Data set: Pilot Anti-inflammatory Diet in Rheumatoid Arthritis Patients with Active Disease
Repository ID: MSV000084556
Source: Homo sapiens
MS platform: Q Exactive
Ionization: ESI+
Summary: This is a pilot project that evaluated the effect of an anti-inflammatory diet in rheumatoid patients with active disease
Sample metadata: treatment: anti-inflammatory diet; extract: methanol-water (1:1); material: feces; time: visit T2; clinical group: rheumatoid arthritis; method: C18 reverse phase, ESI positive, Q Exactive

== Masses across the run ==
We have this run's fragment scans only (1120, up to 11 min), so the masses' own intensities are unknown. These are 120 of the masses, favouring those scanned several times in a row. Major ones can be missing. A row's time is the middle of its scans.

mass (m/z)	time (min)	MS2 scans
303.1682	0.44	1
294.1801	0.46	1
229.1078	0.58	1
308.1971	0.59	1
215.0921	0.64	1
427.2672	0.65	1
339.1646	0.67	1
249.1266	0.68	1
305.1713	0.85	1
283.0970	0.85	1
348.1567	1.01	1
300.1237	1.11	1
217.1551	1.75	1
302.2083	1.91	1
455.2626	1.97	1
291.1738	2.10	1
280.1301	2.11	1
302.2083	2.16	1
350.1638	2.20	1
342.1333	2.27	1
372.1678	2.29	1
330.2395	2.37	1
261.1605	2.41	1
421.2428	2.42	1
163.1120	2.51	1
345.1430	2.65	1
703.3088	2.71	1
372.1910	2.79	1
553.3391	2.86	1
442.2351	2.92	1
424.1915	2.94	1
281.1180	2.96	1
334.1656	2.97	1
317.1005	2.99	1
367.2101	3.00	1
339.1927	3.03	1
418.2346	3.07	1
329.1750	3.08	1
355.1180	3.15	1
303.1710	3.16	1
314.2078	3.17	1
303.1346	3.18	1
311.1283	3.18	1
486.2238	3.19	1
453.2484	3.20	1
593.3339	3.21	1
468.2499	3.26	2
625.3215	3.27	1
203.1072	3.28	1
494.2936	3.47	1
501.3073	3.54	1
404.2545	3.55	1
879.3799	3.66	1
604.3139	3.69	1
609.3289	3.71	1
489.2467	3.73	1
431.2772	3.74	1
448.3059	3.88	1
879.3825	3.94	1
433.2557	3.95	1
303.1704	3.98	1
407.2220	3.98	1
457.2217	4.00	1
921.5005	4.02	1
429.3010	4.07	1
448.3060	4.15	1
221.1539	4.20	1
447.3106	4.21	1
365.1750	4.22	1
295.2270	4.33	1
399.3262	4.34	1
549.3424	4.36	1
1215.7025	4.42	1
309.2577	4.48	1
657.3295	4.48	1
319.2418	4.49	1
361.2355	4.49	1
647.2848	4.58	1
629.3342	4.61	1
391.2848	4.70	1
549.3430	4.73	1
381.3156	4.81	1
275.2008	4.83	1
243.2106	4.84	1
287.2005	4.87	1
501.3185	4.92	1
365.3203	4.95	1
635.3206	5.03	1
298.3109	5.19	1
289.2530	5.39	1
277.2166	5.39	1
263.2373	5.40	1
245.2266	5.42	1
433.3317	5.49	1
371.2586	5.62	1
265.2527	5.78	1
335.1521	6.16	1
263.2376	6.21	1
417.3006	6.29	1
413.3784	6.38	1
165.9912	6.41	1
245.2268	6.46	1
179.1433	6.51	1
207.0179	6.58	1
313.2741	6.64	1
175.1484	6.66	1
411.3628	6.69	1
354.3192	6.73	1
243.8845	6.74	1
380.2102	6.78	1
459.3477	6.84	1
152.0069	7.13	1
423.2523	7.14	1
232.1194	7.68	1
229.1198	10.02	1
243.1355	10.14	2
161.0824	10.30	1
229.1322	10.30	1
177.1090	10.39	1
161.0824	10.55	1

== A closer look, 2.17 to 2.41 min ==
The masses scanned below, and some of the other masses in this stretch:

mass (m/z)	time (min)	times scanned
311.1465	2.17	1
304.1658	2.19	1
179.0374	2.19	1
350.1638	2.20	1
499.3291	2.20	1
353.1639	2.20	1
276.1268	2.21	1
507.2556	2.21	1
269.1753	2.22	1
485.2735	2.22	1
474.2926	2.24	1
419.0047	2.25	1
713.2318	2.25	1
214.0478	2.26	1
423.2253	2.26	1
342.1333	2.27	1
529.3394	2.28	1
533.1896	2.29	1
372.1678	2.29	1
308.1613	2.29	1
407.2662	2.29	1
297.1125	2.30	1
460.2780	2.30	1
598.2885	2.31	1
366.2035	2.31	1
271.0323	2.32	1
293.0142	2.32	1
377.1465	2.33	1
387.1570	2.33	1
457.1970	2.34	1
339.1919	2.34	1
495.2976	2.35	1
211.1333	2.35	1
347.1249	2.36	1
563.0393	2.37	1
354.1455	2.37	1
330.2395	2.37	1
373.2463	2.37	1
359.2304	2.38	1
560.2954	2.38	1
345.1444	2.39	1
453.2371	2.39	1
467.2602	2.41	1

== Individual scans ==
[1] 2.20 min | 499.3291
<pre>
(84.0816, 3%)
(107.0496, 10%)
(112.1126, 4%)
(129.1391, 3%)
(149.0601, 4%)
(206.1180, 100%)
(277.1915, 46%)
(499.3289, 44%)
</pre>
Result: Tentatively O=C(CCc1ccccc1O)NCCCNCCCCNCCCNC(=O)CCc1ccccc1O or a related isomer (C28H42N4O4, [M+H]+).
Fragment ions:
  107.0496 C7H7O+
  112.1126 C7H14N+
  149.0601 C9H9O2+
  206.1180 C12H16NO2+
  277.1915 C16H25N2O2+
  499.3289 precursor
Possible structures for C28H42N4O4 [M+H]+ (probability):
  O=C(CCc1ccccc1O)NCCCNCCCCNCCCNC(=O)CCc1ccccc1O: 0.41
  O=C(CCc1ccc(O)cc1)NCCCNCCCCNCCCNC(=O)CCc1ccc(O)cc1: 0.27
  none of these: 0.32

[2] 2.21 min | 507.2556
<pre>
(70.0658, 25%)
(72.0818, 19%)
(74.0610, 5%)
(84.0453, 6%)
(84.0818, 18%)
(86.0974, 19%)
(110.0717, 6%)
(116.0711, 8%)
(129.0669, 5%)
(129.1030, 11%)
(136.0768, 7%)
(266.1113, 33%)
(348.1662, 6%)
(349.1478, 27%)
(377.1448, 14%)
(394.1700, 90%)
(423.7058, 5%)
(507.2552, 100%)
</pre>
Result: Ion C21H36N6NaO7+, likely [M+Na]+ of C21H36N6O7; structure open. This ion alone may not settle the call.
Fragment ions:
  70.0658 C4H8N+
  72.0818 C4H10N+
  74.0610 C3H8NO+
  84.0453 C4H6NO+
  84.0818 C5H10N+
  86.0974 C5H12N+
  110.0717 C5H8N3+
  116.0711 C5H10NO2+
  129.0669 C5H9N2O2+
  129.1030 C6H13N2O+
  136.0768 C8H10NO+
  348.1662 C14H23N5NaO4+
  349.1478 C11H21N6O7+
  377.1448 C15H22N4NaO6+
  394.1700 C15H25N5NaO6+
  507.2552 precursor

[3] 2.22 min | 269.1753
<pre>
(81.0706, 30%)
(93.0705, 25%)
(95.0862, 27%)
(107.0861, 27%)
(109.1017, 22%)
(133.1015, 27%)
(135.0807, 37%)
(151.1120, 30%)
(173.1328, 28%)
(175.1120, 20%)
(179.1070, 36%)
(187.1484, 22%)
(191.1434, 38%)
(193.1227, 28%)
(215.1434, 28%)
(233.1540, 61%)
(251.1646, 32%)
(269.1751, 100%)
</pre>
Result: Ion C15H25O4+, likely [M+H]+ of C15H24O4; structure open.
Fragment ions:
  81.0706 C6H9+
  93.0705 C7H9+
  95.0862 C7H11+
  107.0861 C8H11+
  109.1017 C8H13+
  133.1015 C10H13+
  135.0807 C9H11O+
  151.1120 C10H15O+
  173.1328 C13H17+
  175.1120 C12H15O+
  179.1070 C11H15O2+ (C4H10O2 lost)
  187.1484 C14H19+
  191.1434 C13H19O+ (C2H6O3 lost)
  193.1227 C12H17O2+ (C3H8O2 lost)
  215.1434 C15H19O+ (3 H2O lost)
  233.1540 C15H21O2+ (2 H2O lost)
  251.1646 C15H23O3+ (H2O lost)
  269.1751 precursor
Possible structures for C15H24O4 [M+H]+ (probability):
  Deoxydihydro-artemisinin, CC1CCC2C(C)C(O)OC3OC4(C)CCC1C32O4: 0.10
  CC1CCC2C(C)COC3OC4(C)CCC1C32OO4: 0.03
  none of these: 0.87

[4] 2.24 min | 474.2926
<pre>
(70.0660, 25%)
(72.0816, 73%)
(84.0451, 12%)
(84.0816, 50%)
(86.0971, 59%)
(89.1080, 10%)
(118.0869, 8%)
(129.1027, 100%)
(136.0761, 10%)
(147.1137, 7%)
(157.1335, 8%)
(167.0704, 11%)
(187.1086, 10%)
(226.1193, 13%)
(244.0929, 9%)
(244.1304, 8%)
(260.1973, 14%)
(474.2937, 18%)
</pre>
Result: Ion C21H40N5O7+, likely [M+H]+ of C21H39N5O7; structure open.
Fragment ions:
  70.0660 C4H8N+
  72.0816 C4H10N+
  84.0451 C4H6NO+
  84.0816 C5H10N+
  86.0971 C5H12N+
  89.1080 C4H13N2+
  118.0869 C5H12NO2+
  129.1027 C6H13N2O+
  136.0761 C8H10NO+
  147.1137 C6H15N2O2+
  157.1335 C8H17N2O+
  167.0704 C9H11O3+
  187.1086 C8H15N2O3+
  226.1193 C10H16N3O3+
  244.0929 C9H14N3O5+
  244.1304 C10H18N3O4+
  260.1973 C12H26N3O3+
  474.2937 precursor
Possible structures for C21H39N5O7 [M+H]+ (probability):
  CC(C)CC(N)C(=O)NC(CC(=O)O)C(=O)NC(CCCCN)C(=O)NC(C(=O)O)C(C)C (in silico): 0.05
  CC(C)CC(N)C(=O)NC(CC(=O)O)C(=O)NC(C(=O)NC(CCCCN)C(=O)O)C(C)C (in silico): 0.05
  none of these: 0.90

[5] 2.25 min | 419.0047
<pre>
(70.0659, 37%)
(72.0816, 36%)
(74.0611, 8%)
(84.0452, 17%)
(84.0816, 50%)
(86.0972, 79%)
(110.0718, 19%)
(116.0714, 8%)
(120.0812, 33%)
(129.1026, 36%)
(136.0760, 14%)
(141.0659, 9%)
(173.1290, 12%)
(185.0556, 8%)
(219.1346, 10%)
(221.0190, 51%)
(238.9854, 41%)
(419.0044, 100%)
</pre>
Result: Small ions: 173.1290 C8H17N2O2+, 141.0659 C6H9N2O2+, 136.0760 C8H10NO+, 129.1026 C6H13N2O+, 120.0812 C8H10N+, 116.0714 C5H10NO2+, 110.0718 C5H8N3+, 86.0972 C5H12N+, 84.0816 C5H10N+, 84.0452 C4H6NO+, 72.0816 C4H10N+, 70.0659 C4H8N+.

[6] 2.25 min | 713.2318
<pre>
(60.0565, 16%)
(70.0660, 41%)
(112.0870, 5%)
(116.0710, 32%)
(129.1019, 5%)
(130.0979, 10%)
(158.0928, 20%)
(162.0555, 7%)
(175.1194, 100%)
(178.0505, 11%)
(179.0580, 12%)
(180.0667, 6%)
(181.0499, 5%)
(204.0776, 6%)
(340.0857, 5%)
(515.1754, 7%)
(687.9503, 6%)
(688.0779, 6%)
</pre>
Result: Small ions: 158.0928 C6H12N3O2+, 130.0979 C5H12N3O+, 116.0710 C5H10NO2+.

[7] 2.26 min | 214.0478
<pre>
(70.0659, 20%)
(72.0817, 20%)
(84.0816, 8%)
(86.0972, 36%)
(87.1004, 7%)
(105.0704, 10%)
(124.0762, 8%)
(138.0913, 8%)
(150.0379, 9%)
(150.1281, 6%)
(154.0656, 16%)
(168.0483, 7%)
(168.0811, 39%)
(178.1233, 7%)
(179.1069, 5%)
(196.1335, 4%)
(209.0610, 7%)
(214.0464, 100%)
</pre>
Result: Small ions: 105.0704 C8H9+, 70.0659 C4H8N+.

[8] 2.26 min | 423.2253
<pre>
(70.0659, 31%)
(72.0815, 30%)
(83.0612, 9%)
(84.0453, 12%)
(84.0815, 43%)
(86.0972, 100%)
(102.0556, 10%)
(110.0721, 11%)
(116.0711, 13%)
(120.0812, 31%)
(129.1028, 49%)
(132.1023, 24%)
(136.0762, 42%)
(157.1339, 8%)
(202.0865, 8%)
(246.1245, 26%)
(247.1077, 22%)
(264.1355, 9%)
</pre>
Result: Ion C20H31N4O6+, likely [M+H]+ of C20H30N4O6; structure open.
Fragment ions:
  70.0659 C4H8N+
  72.0815 C4H10N+
  83.0612 C4H7N2+
  84.0453 C4H6NO+
  84.0815 C5H10N+
  86.0972 C5H12N+
  102.0556 C4H8NO2+
  110.0721 C5H8N3+
  116.0711 C5H10NO2+
  120.0812 C8H10N+
  129.1028 C6H13N2O+
  132.1023 C6H14NO2+
  136.0762 C8H10NO+
  157.1339 C8H17N2O+
  202.0865 C12H12NO2+
  246.1245 C13H16N3O2+
  247.1077 C13H15N2O3+
  264.1355 C13H18N3O3+
Possible structures for C20H30N4O6 [M+H]+ (probability):
  Gln-Tyr-Leu, CC(C)CC(NC(=O)C(Cc1ccc(O)cc1)NC(=O)C(N)CCC(N)=O)C(=O)O: 0.17
  Gln-Tyr-Ile, CCC(C)C(NC(=O)C(Cc1ccc(O)cc1)NC(=O)C(N)CCC(N)=O)C(=O)O: 0.14
  none of these: 0.69

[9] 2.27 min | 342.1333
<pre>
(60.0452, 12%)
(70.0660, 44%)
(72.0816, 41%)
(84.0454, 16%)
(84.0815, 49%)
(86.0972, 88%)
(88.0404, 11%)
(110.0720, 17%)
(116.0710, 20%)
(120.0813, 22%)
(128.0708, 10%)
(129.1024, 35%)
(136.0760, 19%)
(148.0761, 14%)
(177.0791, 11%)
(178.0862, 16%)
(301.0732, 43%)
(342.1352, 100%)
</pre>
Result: Small ions: 136.0760 C8H10NO+, 129.1024 C6H13N2O+, 128.0708 C6H10NO2+, 120.0813 C8H10N+, 116.0710 C5H10NO2+, 110.0720 C5H8N3+, 86.0972 C5H12N+, 84.0815 C5H10N+, 72.0816 C4H10N+, 60.0452 C2H6NO+.

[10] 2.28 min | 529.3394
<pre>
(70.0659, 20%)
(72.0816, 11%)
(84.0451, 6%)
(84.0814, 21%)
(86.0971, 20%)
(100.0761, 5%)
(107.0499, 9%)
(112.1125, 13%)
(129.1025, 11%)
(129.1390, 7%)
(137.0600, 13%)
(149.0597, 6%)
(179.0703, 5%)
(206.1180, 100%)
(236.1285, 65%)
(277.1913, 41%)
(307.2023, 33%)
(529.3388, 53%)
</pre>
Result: Ion formula probably C29H45N4O5+.
Fragment ions:
  70.0659 C4H8N+
  72.0816 C4H10N+
  84.0451 C4H6NO+
  84.0814 C5H10N+
  86.0971 C5H12N+
  100.0761 C5H10NO+
  107.0499 C7H7O+
  112.1125 C7H14N+
  129.1025 C6H13N2O+
  129.1390 C7H17N2+
  137.0600 C8H9O2+
  149.0597 C9H9O2+
  179.0703 C10H11O3+
  206.1180 C12H16NO2+
  236.1285 C13H18NO3+
  277.1913 C16H25N2O2+
  307.2023 C17H27N2O3+
  529.3388 precursor

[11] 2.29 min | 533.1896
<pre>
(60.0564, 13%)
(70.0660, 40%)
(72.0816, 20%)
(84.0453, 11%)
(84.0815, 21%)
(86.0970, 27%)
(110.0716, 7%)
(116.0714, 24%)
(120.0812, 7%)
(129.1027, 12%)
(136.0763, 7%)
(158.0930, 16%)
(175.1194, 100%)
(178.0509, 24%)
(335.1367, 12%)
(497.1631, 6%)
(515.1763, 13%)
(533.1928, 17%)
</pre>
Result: Small ions: 158.0930 C6H12N3O2+, 136.0763 C8H10NO+, 129.1027 C6H13N2O+, 120.0812 C8H10N+, 116.0714 C5H10NO2+, 110.0716 C5H8N3+, 86.0970 C5H12N+, 84.0815 C5H10N+, 84.0453 C4H6NO+, 72.0816 C4H10N+.

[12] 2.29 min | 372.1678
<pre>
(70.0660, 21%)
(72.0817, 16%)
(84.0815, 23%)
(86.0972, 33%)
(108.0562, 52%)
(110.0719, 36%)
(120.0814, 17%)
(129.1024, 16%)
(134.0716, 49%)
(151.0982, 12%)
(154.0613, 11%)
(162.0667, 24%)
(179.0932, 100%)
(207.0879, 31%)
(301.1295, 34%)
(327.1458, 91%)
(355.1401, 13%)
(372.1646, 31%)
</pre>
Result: Ion formula probably C18H22N5O4+.
Fragment ions:
  70.0660 C4H8N+
  72.0817 C4H10N+
  84.0815 C5H10N+
  86.0972 C5H12N+
  108.0562 C5H6N3+
  110.0719 C5H8N3+
  120.0814 C8H10N+
  129.1024 C6H13N2O+
  134.0716 C7H8N3+
  151.0982 C7H11N4+
  154.0613 C6H8N3O2+
  162.0667 C8H8N3O+
  179.0932 C8H11N4O+
  207.0879 C9H11N4O2+
  301.1295 C15H17N4O3+ (C3H5NO lost)
  327.1458 C17H19N4O3+ (CH3NO lost)
  355.1401 C18H19N4O4+ (NH3 lost)
  372.1646 precursor

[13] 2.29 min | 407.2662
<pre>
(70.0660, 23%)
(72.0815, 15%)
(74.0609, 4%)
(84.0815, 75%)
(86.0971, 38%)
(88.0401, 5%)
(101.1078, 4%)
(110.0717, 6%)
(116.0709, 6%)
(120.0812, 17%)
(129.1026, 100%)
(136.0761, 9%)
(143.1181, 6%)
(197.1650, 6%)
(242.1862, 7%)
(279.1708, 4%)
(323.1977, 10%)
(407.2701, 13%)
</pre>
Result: Ion C21H35N4O4+, likely [M+H]+ of C21H34N4O4; structure open.
Fragment ions:
  70.0660 C4H8N+
  72.0815 C4H10N+
  84.0815 C5H10N+
  86.0971 C5H12N+
  88.0401 C3H6NO2+
  101.1078 C5H13N2+
  110.0717 C5H8N3+
  116.0709 C5H10NO2+
  120.0812 C8H10N+
  129.1026 C6H13N2O+
  136.0761 C8H10NO+
  143.1181 C7H15N2O+
  197.1650 C11H21N2O+
  242.1862 C12H24N3O2+
  279.1708 C15H23N2O3+
  323.1977 C17H27N2O4+ (C4H8N2 lost)
  407.2701 precursor
Possible structures for C21H34N4O4 [M+H]+ (probability):
  Lys-Leu-Phe, CC(C)CC(NC(=O)C(N)CCCCN)C(=O)NC(Cc1ccccc1)C(=O)O: 0.17
  Lys-Ile-Phe, CCC(C)C(NC(=O)C(N)CCCCN)C(=O)NC(Cc1ccccc1)C(=O)O: 0.12
  Leu-Lys-Phe, CC(C)CC(N)C(=O)NC(CCCCN)C(=O)NC(Cc1ccccc1)C(=O)O: 0.05
  none of these: 0.66

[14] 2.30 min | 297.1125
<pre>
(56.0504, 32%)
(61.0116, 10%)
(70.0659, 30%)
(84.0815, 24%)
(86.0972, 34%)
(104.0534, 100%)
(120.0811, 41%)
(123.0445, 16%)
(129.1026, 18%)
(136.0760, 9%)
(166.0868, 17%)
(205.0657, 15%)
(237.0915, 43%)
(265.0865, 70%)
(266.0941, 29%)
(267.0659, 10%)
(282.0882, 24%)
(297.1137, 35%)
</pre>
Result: Candidate ion formulas, none certain: C10H21N2O6S+ 0.58. The first would be C10H20N2O6S as [M+H]+. If C10H21N2O6S+: assigned product ions: 267.0659 C8H15N2O6S+, 265.0865 C9H17N2O5S+, 237.0915 C8H17N2O4S+, 205.0657 C7H13N2O3S+, 166.0868 C9H12NO2+, 136.0760 C8H10NO+, 129.1026 C6H13N2O+, 123.0445 C7H7O2+, 120.0811 C8H10N+, 104.0534 C4H10NS+, 86.0972 C5H12N+, 84.0815 C5H10N+, 70.0659 C4H8N+, 61.0116 C2H5S+, 56.0504 C3H6N+. Losses from the precursor: CH4O to 265.0865, C2H4O2 to 237.0915.

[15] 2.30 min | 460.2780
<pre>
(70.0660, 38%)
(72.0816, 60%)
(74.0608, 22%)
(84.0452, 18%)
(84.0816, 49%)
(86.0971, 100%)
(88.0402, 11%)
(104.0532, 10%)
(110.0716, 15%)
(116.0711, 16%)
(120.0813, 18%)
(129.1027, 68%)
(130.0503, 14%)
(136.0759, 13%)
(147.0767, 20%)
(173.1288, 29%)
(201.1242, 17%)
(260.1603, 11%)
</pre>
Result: Ion C20H38N5O7+, likely [M+H]+ of C20H37N5O7; structure open. A better scan would help confirm this.
Fragment ions:
  70.0660 C4H8N+
  72.0816 C4H10N+
  74.0608 C3H8NO+
  84.0452 C4H6NO+
  84.0816 C5H10N+
  86.0971 C5H12N+
  88.0402 C3H6NO2+
  110.0716 C5H8N3+
  116.0711 C5H10NO2+
  120.0813 C8H10N+
  129.1027 C6H13N2O+
  130.0503 C5H8NO3+
  136.0759 C8H10NO+
  147.0767 C5H11N2O3+
  173.1288 C8H17N2O2+
  201.1242 C9H17N2O3+
  260.1603 C11H22N3O4+

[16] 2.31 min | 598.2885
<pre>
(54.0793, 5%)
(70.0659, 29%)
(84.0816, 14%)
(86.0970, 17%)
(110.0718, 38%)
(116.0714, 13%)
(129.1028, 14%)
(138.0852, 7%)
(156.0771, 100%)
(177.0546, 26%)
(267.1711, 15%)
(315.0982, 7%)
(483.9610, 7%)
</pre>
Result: Small ions: 156.0771 C6H10N3O2+, 129.1028 C6H13N2O+, 116.0714 C5H10NO2+, 110.0718 C5H8N3+, 86.0970 C5H12N+, 84.0816 C5H10N+, 70.0659 C4H8N+.

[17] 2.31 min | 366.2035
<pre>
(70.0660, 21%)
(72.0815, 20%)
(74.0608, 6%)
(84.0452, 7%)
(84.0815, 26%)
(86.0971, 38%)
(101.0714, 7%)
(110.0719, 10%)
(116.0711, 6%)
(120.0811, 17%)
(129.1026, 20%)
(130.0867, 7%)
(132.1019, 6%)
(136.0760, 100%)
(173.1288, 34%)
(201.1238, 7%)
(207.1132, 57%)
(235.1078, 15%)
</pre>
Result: Tentatively Ala-Tyr-Ile, CCC(C)C(NC(=O)C(Cc1ccc(O)cc1)NC(=O)C(C)N)C(=O)O or a related isomer (C18H27N3O5, [M+H]+).
Fragment ions:
  70.0660 C4H8N+
  72.0815 C4H10N+
  74.0608 C3H8NO+
  84.0452 C4H6NO+
  84.0815 C5H10N+
  86.0971 C5H12N+
  101.0714 C4H9N2O+
  110.0719 C5H8N3+
  116.0711 C5H10NO2+
  120.0811 C8H10N+
  129.1026 C6H13N2O+
  130.0867 C6H12NO2+
  132.1019 C6H14NO2+
  136.0760 C8H10NO+
  173.1288 C8H17N2O2+
  201.1238 C9H17N2O3+
  207.1132 C11H15N2O2+
  235.1078 C12H15N2O3+

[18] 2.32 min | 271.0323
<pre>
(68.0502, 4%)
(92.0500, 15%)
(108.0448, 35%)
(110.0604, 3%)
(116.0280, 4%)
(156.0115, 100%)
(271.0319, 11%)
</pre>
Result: sulfamethizole, C9H10N4O2S2, [M+H]+, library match (level 2). SMILES Cc1nnc(NS(=O)(=O)c2ccc(N)cc2)s1.
Fragment ions:
  92.0500 C6H6N+ from *c1ccc(N)cc1
  108.0448 C6H6NO+
  110.0604 C6H8NO+
  116.0280 C3H6N3S+
  156.0115 C6H6NO2S+ from *S(=O)(=O)c1ccc(N)cc1
  271.0319 precursor

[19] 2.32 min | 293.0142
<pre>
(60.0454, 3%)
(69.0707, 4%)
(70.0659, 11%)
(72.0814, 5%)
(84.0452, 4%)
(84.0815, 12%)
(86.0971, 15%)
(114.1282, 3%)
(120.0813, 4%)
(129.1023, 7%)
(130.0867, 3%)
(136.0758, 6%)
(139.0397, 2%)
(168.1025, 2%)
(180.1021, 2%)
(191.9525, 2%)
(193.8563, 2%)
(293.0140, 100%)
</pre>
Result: Appears at about the same time as scan 18, and together they fit one molecule, C9H10N4O2S2, as [M+H]+ there and [M+Na]+ here. That would make the ion C9H10N4NaO2S2+.

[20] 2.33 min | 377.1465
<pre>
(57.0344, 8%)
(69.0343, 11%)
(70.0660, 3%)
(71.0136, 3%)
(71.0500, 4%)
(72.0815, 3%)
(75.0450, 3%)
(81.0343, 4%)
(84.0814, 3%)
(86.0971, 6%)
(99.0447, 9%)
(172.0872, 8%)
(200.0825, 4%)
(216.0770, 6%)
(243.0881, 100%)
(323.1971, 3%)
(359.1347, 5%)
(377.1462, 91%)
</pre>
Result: Riboflavin, C17H20N4O6, [M+H]+, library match (level 2). SMILES Cc1cc2nc3c(=O)[nH]c(=O)nc-3n(CC(O)C(O)C(O)CO)c2cc1C.
Fragment ions:
  57.0344 C3H5O+
  69.0343 C4H5O+
  71.0136 C3H3O2+
  71.0500 C4H7O+
  75.0450 C3H7O2+
  81.0343 C5H5O+
  99.0447 C5H7O2+
  172.0872 C10H10N3+
  200.0825 C11H10N3O+
  216.0770 C11H10N3O2+
  377.1462 precursor

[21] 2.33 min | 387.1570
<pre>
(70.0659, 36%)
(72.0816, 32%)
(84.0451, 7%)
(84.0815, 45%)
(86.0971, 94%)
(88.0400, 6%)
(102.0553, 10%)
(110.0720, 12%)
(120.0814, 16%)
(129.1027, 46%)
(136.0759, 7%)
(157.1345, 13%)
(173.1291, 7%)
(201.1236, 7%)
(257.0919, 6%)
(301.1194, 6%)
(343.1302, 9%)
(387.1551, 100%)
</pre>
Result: Candidate ion formulas, none certain: C20H23N2O6+ 0.23; C21H19N6O2+ 0.16. Small ions: 173.1291 C8H17N2O2+, 157.1345 C8H17N2O+, 136.0759 C8H10NO+, 129.1027 C6H13N2O+, 120.0814 C8H10N+, 110.0720 C5H8N3+, 102.0553 C4H8NO2+, 88.0400 C3H6NO2+, 86.0971 C5H12N+, 84.0815 C5H10N+, 84.0451 C4H6NO+, 72.0816 C4H10N+, 70.0659 C4H8N+.

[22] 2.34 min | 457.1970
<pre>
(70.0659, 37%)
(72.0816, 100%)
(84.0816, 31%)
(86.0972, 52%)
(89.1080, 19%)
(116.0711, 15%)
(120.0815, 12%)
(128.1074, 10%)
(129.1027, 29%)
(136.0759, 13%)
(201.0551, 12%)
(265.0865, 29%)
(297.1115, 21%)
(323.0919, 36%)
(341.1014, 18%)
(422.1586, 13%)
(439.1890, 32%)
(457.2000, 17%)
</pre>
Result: Candidate ion formulas, none certain: C24H29N2O7+ 0.82. The first would be C24H28N2O7 as [M+H]+. If C24H29N2O7+: assigned product ions: 439.1890 C24H27N2O6+, 323.0919 C19H15O5+, 265.0865 C17H13O3+, 201.0551 C12H9O3+, 136.0759 C8H10NO+, 129.1027 C6H13N2O+, 128.1074 C7H14NO+, 120.0815 C8H10N+, 116.0711 C5H10NO2+, 89.1080 C4H13N2+, 86.0972 C5H12N+, 84.0816 C5H10N+, 72.0816 C4H10N+, 70.0659 C4H8N+.

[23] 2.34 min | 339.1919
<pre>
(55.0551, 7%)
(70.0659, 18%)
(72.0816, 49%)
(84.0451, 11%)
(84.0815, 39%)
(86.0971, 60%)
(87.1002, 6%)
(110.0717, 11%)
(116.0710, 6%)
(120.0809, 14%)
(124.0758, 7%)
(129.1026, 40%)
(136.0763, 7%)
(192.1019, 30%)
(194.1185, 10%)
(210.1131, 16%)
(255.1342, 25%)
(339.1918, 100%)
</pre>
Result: Ion C17H27N2O5+, likely [M+H]+ of C17H26N2O5; structure open. A better scan would help confirm this.
Fragment ions:
  55.0551 C4H7+
  70.0659 C4H8N+
  72.0816 C4H10N+
  84.0451 C4H6NO+
  84.0815 C5H10N+
  86.0971 C5H12N+
  116.0710 C5H10NO2+
  120.0809 C8H10N+
  124.0758 C7H10NO+
  129.1026 C6H13N2O+
  136.0763 C8H10NO+
  192.1019 C11H14NO2+
  194.1185 C11H16NO2+
  210.1131 C11H16NO3+
  255.1342 C12H19N2O4+ (C5H8O lost)
  339.1918 precursor

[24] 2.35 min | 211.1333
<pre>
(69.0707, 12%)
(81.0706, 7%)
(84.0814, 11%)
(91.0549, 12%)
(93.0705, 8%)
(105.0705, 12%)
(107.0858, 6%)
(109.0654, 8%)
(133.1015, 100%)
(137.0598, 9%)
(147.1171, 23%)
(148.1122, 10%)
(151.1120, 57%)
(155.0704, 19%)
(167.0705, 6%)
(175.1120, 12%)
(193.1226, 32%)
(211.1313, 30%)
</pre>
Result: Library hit: Jasmonic acid; C12H18O3; [M+H]+; CCC=CCC1C(=O)CCC1CC(=O)O.
Fragment ions:
  69.0707 C5H9+ from *CC=CCC
  81.0706 C6H9+
  91.0549 C7H7+
  93.0705 C7H9+
  105.0705 C8H9+
  107.0858 C8H11+
  109.0654 C7H9O+
  133.1015 C10H13+ (C2H6O3 lost)
  137.0598 C8H9O2+ (C4H10O lost)
  147.1171 C11H15+ (CH2O2 + H2O lost)
  151.1120 C10H15O+ from *C1CCC(=O)C1CC=CCC
  155.0704 C8H11O3+ from *CC1C(=O)CCC1CC(=O)O
  175.1120 C12H15O+ (2 H2O lost)
  193.1226 C12H17O2+ (H2O lost)
  211.1313 precursor

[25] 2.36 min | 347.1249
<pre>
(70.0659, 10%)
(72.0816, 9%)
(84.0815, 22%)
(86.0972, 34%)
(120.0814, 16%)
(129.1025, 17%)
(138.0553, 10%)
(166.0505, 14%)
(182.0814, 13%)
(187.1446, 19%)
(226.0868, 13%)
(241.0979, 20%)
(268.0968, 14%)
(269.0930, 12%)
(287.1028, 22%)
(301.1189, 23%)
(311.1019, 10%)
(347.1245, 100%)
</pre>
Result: Ion formula probably C17H19N2O6+.
Fragment ions:
  70.0659 C4H8N+
  72.0816 C4H10N+
  84.0815 C5H10N+
  86.0972 C5H12N+
  120.0814 C8H10N+
  129.1025 C6H13N2O+
  138.0553 C7H8NO2+
  166.0505 C8H8NO3+
  182.0814 C9H12NO3+
  226.0868 C14H12NO2+
  241.0979 C14H13N2O2+
  268.0968 C16H14NO3+ (CH5NO3 lost)
  269.0930 C15H13N2O3+ (C2H6O3 lost)
  287.1028 C15H15N2O4+ (C2H4O2 lost)
  301.1189 C16H17N2O4+ (CH2O2 lost)
  347.1245 precursor

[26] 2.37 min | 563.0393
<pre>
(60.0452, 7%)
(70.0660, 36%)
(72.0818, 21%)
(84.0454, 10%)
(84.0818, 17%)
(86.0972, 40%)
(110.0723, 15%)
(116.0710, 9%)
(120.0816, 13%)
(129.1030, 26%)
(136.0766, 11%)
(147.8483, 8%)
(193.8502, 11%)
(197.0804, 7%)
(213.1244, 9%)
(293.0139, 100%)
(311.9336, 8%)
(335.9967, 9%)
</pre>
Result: Appears at about the same time as scan 18, and together they fit one molecule, C9H10N4O2S2, as [M+H]+ there and [2M+Na]+ here. From this scan alone: Small ions: 136.0766 C8H10NO+, 129.1030 C6H13N2O+, 120.0816 C8H10N+, 116.0710 C5H10NO2+, 86.0972 C5H12N+.

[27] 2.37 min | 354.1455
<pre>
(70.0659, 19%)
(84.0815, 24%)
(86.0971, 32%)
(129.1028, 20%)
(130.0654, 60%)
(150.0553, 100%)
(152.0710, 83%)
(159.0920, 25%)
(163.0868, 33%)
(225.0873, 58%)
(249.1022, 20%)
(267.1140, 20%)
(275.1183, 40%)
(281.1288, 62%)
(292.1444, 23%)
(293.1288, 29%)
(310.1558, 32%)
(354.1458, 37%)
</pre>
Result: Tentatively Cc1ncc(CO)c(C2NC(C(=O)O)Cc3c2[nH]c2ccccc32)c1O (C19H19N3O4, [M+H]+).
Fragment ions:
  70.0659 C4H8N+
  84.0815 C5H10N+
  86.0971 C5H12N+
  129.1028 C6H13N2O+
  130.0654 C9H8N+
  150.0553 C8H8NO2+
  152.0710 C8H10NO2+
  159.0920 C10H11N2+
  163.0868 C9H11N2O+
  225.0873 C10H13N2O4+
  249.1022 C16H13N2O+
  267.1140 C16H15N2O2+ (C3H5NO2 lost)
  275.1183 C18H15N2O+ (CH5NO3 lost)
  281.1288 C17H17N2O2+ (C2H3NO2 lost)
  292.1444 C18H18N3O+ (CH2O3 lost)
  293.1288 C18H17N2O2+ (CH3NO2 lost)
  310.1558 C18H20N3O2+ (CO2 lost)
  354.1458 precursor
Possible structures for C19H19N3O4 [M+H]+ (probability):
  Cc1ncc(CO)c(C2NC(C(=O)O)Cc3c2[nH]c2ccccc32)c1O: 0.52
  none of these: 0.48

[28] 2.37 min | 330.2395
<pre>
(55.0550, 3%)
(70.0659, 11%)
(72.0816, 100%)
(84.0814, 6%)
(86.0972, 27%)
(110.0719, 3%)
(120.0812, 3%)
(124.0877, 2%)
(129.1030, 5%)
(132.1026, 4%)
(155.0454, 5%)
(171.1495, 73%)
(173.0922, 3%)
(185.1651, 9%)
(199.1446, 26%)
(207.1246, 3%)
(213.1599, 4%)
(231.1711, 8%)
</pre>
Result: Ion C16H32N3O4+, likely [M+H]+ of C16H31N3O4; structure open.
Fragment ions:
  70.0659 C4H8N+
  72.0816 C4H10N+
  84.0814 C5H10N+
  86.0972 C5H12N+
  129.1030 C6H13N2O+
  132.1026 C6H14NO2+
  155.0454 C6H7N2O3+
  171.1495 C9H19N2O+
  185.1651 C10H21N2O+
  199.1446 C10H19N2O2+
  213.1599 C11H21N2O2+
  231.1711 C11H23N2O3+ (C5H9NO lost)
Possible structures for C16H31N3O4 [M+H]+ (probability):
  Val-Val-Leu, CC(C)CC(NC(=O)C(NC(=O)C(N)C(C)C)C(C)C)C(=O)O: 0.29
  Val-Val-Ile, CCC(C)C(NC(=O)C(NC(=O)C(N)C(C)C)C(C)C)C(=O)O: 0.18
  none of these: 0.53

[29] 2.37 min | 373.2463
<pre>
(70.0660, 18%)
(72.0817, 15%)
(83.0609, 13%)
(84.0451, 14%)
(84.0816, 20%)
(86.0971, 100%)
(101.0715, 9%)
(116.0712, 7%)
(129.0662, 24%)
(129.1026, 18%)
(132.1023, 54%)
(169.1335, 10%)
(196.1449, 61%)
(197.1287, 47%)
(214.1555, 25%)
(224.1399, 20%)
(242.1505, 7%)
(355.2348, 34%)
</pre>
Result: Ion C17H33N4O5+, likely [M+H]+ of C17H32N4O5; structure open.
Fragment ions:
  70.0660 C4H8N+
  72.0817 C4H10N+
  83.0609 C4H7N2+
  84.0451 C4H6NO+
  84.0816 C5H10N+
  86.0971 C5H12N+
  101.0715 C4H9N2O+
  116.0712 C5H10NO2+
  129.0662 C5H9N2O2+
  129.1026 C6H13N2O+
  132.1023 C6H14NO2+
  169.1335 C9H17N2O+
  196.1449 C10H18N3O+
  197.1287 C10H17N2O2+
  214.1555 C10H20N3O2+
  224.1399 C11H18N3O2+
  242.1505 C11H20N3O3+
  355.2348 C17H31N4O4+ (H2O lost)
Possible structures for C17H32N4O5 [M+H]+ (probability):
  Gln-Ile-Leu, CCC(C)C(NC(=O)C(N)CCC(N)=O)C(=O)NC(CC(C)C)C(=O)O: 0.08
  Gln-Leu-Ile, CCC(C)C(NC(=O)C(CC(C)C)NC(=O)C(N)CCC(N)=O)C(=O)O: 0.05
  Gln-Leu-Leu, CC(C)CC(NC(=O)C(CC(C)C)NC(=O)C(N)CCC(N)=O)C(=O)O: 0.05
  none of these: 0.82

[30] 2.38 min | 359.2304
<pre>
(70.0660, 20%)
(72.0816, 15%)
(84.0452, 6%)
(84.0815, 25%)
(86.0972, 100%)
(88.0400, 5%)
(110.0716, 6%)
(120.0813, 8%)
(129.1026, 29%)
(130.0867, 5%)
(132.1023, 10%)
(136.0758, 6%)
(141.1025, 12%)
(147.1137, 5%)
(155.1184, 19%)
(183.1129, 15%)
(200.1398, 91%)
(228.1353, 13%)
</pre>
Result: Tentatively Asn-Ile-Leu, CCC(C)C(NC(=O)C(N)CC(N)=O)C(=O)NC(CC(C)C)C(=O)O or a related isomer (C16H30N4O5, [M+H]+).
Fragment ions:
  70.0660 C4H8N+
  72.0816 C4H10N+
  84.0452 C4H6NO+
  84.0815 C5H10N+
  86.0972 C5H12N+
  88.0400 C3H6NO2+
  110.0716 C5H8N3+
  120.0813 C8H10N+
  129.1026 C6H13N2O+
  130.0867 C6H12NO2+
  132.1023 C6H14NO2+
  136.0758 C8H10NO+
  141.1025 C7H13N2O+
  147.1137 C6H15N2O2+
  155.1184 C8H15N2O+
  183.1129 C9H15N2O2+
  200.1398 C9H18N3O2+
  228.1353 C10H18N3O3+

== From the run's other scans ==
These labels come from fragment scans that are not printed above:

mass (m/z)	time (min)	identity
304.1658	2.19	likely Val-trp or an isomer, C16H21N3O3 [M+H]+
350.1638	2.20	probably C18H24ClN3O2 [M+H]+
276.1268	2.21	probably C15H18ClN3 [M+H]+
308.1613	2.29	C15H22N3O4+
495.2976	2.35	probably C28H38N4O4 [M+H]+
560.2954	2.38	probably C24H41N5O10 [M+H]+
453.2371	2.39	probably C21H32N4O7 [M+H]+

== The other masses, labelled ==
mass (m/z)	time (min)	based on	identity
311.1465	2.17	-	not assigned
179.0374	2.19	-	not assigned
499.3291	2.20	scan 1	tentatively O=C(CCc1ccccc1O)NCCCNCCCCNCCCNC(=O)CCc1ccccc1O or an isomer, C28H42N4O4 [M+H]+
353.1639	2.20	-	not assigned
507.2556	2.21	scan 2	probably C21H36N6O7 [M+Na]+
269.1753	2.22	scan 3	probably C15H24O4 [M+H]+
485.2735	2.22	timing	probably [M+H]+ of the molecule that gives 507.2556 (C21H36N6O7)
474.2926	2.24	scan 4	probably C21H39N5O7 [M+H]+
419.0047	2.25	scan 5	not assigned
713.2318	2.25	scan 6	not assigned
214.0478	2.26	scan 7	not assigned
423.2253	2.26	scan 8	probably C20H30N4O6 [M+H]+
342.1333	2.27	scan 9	not assigned
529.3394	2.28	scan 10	tentatively C29H45N4O5+
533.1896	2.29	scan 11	not assigned
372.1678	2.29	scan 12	tentatively C18H22N5O4+
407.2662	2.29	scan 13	probably C21H34N4O4 [M+H]+
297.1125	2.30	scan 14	not assigned
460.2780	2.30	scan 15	probably C20H37N5O7 [M+H]+
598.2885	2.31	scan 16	not assigned
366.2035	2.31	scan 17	tentatively Ala-Tyr-Ile or an isomer, C18H27N3O5 [M+H]+
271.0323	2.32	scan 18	putatively sulfamethizole, C9H10N4O2S2 [M+H]+, often an added standard
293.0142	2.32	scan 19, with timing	probably [M+Na]+ of the molecule that gives 271.0323 (putatively sulfamethizole), often an added standard
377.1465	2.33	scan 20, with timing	putatively Riboflavin, C17H20N4O6 [M+H]+, though it may just be [M+K]+ of the molecule that gives 339.1919 (C17H26N2O5)
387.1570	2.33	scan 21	not assigned
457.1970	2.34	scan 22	not assigned
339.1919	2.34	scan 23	probably C17H26N2O5 [M+H]+
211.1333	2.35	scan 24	putatively Jasmonic acid, C12H18O3 [M+H]+
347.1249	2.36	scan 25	tentatively C17H19N2O6+
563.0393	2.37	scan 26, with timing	probably [2M+Na]+ of the molecule that gives 271.0323 (putatively sulfamethizole), often an added standard
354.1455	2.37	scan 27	tentatively Cc1ncc(CO)c(C2NC(C(=O)O)Cc3c2[nH]c2ccccc32)c1O, C19H19N3O4 [M+H]+
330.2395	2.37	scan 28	probably C16H31N3O4 [M+H]+
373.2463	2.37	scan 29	probably C17H32N4O5 [M+H]+
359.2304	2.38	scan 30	tentatively Asn-Ile-Leu or an isomer, C16H30N4O5 [M+H]+
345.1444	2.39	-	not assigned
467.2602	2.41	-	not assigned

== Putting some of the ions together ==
- At 2.21 min, 2 masses probably come from one molecule, C21H36N6O7: 507.2556 [M+Na]+ and 485.2735 [M+H]+.
- At 2.32 min, 3 masses probably come from one molecule, putatively sulfamethizole (C9H10N4O2S2), often an added standard: 271.0323 [M+H]+, 293.0142 [M+Na]+ and 563.0393 [2M+Na]+.